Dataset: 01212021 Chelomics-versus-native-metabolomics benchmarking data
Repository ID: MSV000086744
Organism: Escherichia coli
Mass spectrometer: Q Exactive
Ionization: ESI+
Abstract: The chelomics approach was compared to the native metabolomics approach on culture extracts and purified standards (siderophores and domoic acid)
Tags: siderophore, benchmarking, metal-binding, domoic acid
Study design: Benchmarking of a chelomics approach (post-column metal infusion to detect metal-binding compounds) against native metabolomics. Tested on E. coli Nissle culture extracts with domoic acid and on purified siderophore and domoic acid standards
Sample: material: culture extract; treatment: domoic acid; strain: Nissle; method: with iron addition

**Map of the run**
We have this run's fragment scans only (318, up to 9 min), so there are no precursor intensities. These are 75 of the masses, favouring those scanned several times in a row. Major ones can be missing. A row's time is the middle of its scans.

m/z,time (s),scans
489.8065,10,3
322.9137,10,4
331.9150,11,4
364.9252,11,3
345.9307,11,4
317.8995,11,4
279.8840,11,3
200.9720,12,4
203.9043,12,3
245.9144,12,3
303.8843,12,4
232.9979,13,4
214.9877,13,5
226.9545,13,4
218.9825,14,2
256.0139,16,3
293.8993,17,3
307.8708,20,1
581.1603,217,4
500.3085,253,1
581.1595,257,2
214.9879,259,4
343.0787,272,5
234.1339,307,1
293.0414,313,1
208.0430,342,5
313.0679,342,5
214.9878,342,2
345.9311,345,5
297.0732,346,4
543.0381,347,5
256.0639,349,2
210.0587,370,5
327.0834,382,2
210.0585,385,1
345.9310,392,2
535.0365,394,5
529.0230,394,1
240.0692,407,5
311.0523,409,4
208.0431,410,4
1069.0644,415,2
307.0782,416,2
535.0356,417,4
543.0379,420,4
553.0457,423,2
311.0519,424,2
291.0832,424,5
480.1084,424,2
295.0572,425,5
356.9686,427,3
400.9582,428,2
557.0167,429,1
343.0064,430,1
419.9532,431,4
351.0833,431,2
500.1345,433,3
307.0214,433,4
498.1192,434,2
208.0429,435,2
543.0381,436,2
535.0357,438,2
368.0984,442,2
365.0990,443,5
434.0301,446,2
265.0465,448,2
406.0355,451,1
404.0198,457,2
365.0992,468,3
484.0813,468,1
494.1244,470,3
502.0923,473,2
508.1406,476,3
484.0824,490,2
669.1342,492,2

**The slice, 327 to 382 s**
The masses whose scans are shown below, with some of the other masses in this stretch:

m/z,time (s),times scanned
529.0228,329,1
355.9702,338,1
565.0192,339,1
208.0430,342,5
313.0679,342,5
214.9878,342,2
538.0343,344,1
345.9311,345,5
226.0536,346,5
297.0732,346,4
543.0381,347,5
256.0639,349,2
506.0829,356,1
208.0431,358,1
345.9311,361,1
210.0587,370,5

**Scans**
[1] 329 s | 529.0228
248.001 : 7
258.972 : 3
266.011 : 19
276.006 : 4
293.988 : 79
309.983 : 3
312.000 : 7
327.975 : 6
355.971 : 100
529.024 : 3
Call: Ranked ion formulas (unconfirmed): C19H17N2O12S2+, score 0.11.

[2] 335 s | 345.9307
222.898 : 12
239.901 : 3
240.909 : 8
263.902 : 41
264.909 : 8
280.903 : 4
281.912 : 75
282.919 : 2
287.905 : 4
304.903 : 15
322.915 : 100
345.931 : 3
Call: Reads as inorganic or metal-containing ion.

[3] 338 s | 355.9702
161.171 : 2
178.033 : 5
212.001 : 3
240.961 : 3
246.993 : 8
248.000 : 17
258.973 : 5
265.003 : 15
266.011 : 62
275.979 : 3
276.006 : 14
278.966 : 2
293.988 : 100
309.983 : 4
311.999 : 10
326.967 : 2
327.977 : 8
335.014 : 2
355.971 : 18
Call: Probably not a sample metabolite as such: iron adduct ion, FeC11H10NO9+.

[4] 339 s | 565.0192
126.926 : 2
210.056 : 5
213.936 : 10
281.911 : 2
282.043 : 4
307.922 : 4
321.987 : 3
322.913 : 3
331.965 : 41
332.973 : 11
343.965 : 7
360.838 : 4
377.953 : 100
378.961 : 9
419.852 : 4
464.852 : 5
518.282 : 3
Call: Reads as inorganic or metal-containing ion.

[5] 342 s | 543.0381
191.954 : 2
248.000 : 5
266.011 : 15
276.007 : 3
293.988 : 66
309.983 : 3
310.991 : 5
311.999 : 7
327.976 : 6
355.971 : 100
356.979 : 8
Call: Reads as inorganic or metal-containing ion.

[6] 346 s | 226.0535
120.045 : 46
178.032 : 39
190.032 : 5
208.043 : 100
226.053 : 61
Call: Ion C10H12NO3S+, likely [M+H]+ of C10H11NO3S; structure open.
Chance of each structure for C10H11NO3S [M+H]+:
- OCC1N=C(c2ccccc2O)SC1O (in silico) (5%)
- Oc1ccccc1C1=NC(C(O)O)CS1 (in silico) (4%)
- OCC1(O)CSC(c2ccccc2O)=N1 (in silico) (3%)
- none of these (88%)
Assigned peaks:
- 226.053 C10H12NO3S+ precursor
- 208.043 C10H10NO2S+ (loss of H2O)
- 190.032 C10H8NOS+ (loss of 2 H2O)
- 178.032 C9H8NOS+ (loss of CH4O2)
- 120.045 C7H6NO+

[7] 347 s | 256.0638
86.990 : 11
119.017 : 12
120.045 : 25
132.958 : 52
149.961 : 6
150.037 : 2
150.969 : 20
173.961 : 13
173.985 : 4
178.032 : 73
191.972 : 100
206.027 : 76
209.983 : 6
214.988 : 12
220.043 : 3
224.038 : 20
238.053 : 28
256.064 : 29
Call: Ion C11H14NO4S+, likely [M+H]+ of C11H13NO4S; structure open.
Assigned peaks:
- 256.064 C11H14NO4S+ precursor
- 238.053 C11H12NO3S+ (loss of H2O)
- 224.038 C10H10NO3S+ (loss of CH4O)
- 206.027 C10H8NO2S+
- 178.032 C9H8NOS+ (loss of C2H6O3)
- 132.958 C3HO4S+
- 120.045 C7H6NO+
- 119.017 C4H7O2S+
- 86.990 C3H3OS+

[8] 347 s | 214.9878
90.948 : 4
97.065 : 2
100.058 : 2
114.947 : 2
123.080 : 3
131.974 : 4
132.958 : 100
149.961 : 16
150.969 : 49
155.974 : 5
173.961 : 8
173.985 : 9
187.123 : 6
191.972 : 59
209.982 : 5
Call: Reads as inorganic or metal-containing ion.

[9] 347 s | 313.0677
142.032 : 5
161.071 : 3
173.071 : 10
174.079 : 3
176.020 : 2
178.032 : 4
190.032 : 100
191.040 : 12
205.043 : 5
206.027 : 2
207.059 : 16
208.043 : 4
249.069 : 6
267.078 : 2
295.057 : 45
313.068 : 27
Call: Ion C13H17N2O3S2+, likely [M+H]+ of C13H16N2O3S2; structure open.
Chance of each structure for C13H16N2O3S2 [M+H]+:
- Oc1ccccc1C1=NC(C2NC(C(O)O)CS2)CS1 (in silico) (18%)
- none of these (82%)
Assigned peaks:
- 313.068 C13H17N2O3S2+ precursor
- 295.057 C13H15N2O2S2+ (loss of H2O)
- 249.069 C12H13N2O2S+ (loss of CH4OS)
- 207.059 C10H11N2OS+
- 205.043 C10H9N2OS+
- 191.040 C10H9NOS+•
- 190.032 C10H8NOS+
- 173.071 C10H9N2O+
- 142.032 C6H8NOS+

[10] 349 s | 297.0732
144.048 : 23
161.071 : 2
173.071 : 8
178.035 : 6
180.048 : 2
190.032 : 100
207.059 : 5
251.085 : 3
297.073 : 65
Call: Likely OCC1CSC(C2CSC(c3ccccc3O)=N2)N1 (C13H16N2O2S2, [M+H]+). Class: Phenols.
Chance of each structure for C13H16N2O2S2 [M+H]+:
- OCC1CSC(C2CSC(c3ccccc3O)=N2)N1 (78%)
- none of these (22%)
Assigned peaks:
- 297.073 C13H17N2O2S2+ precursor
- 207.059 C10H11N2OS+ (loss of C3H6OS)
- 190.032 C10H8NOS+
- 178.035 C6H12NOS2+
- 173.071 C10H9N2O+
- 144.048 C6H10NOS+

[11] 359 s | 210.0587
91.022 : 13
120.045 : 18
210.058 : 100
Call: Tentatively Aerugine, OCC1CSC(c2ccccc2O)=N1 (C10H11NO2S, [M+H]+). Class: Phenols.
Chance of each structure for C10H11NO2S [M+H]+:
- Aerugine, OCC1CSC(c2ccccc2O)=N1 (61%)
- none of these (39%)
Assigned peaks:
- 210.058 C10H12NO2S+ precursor
- 120.045 C7H6NO+ (loss of C3H6OS)
- 91.022 C3H7OS+

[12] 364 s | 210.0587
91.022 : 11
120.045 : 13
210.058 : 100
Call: Tentatively Aerugine, OCC1CSC(c2ccccc2O)=N1 (C10H11NO2S, [M+H]+). Class: Phenols.
Chance of each structure for C10H11NO2S [M+H]+:
- Aerugine, OCC1CSC(c2ccccc2O)=N1 (61%)
- none of these (39%)
Assigned peaks:
- 210.058 C10H12NO2S+ precursor
- 120.045 C7H6NO+ (loss of C3H6OS)
- 91.022 C3H7OS+

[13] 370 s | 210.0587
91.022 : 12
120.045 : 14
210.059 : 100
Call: Tentatively Aerugine, OCC1CSC(c2ccccc2O)=N1 (C10H11NO2S, [M+H]+). Class: Phenols.
Chance of each structure for C10H11NO2S [M+H]+:
- Aerugine, OCC1CSC(c2ccccc2O)=N1 (61%)
- none of these (39%)
Assigned peaks:
- 210.059 C10H12NO2S+ precursor
- 120.045 C7H6NO+ (loss of C3H6OS)
- 91.022 C3H7OS+

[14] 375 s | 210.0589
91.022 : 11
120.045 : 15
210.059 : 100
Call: Tentatively Aerugine, OCC1CSC(c2ccccc2O)=N1 (C10H11NO2S, [M+H]+). Class: Phenols.
Chance of each structure for C10H11NO2S [M+H]+:
- Aerugine, OCC1CSC(c2ccccc2O)=N1 (61%)
- none of these (39%)
Assigned peaks:
- 210.059 C10H12NO2S+ precursor
- 120.045 C7H6NO+ (loss of C3H6OS)
- 91.022 C3H7OS+

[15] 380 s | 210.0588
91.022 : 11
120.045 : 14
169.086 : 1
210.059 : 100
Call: Tentatively Aerugine, OCC1CSC(c2ccccc2O)=N1 or a related isomer (C10H11NO2S, [M+H]+).
Chance of each structure for C10H11NO2S [M+H]+:
- Aerugine, OCC1CSC(c2ccccc2O)=N1 (48%)
- none of these (52%)
Assigned peaks:
- 210.059 C10H12NO2S+ precursor
- 120.045 C7H6NO+ (loss of C3H6OS)
- 91.022 C3H7OS+

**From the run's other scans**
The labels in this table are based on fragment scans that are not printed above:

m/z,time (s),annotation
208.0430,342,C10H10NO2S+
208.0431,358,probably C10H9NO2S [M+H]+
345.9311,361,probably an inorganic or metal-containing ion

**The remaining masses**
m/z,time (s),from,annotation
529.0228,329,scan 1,no label
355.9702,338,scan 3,probably an iron adduct ion
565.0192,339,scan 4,probably an inorganic or metal-containing ion
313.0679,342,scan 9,probably C13H16N2O3S2 [M+H]+
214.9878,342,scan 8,probably an inorganic or metal-containing ion
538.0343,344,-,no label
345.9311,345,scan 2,probably an inorganic or metal-containing ion
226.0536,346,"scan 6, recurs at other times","probably C10H11NO3S [M+H]+ (perhaps background, or a peak's tail)"
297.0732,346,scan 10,"likely OCC1CSC(C2CSC(c3ccccc3O)=N2)N1, C13H16N2O2S2 [M+H]+"
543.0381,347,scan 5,probably an inorganic or metal-containing ion
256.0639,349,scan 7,probably C11H13NO4S [M+H]+
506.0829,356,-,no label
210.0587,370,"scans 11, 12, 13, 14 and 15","tentatively Aerugine, C10H11NO2S [M+H]+"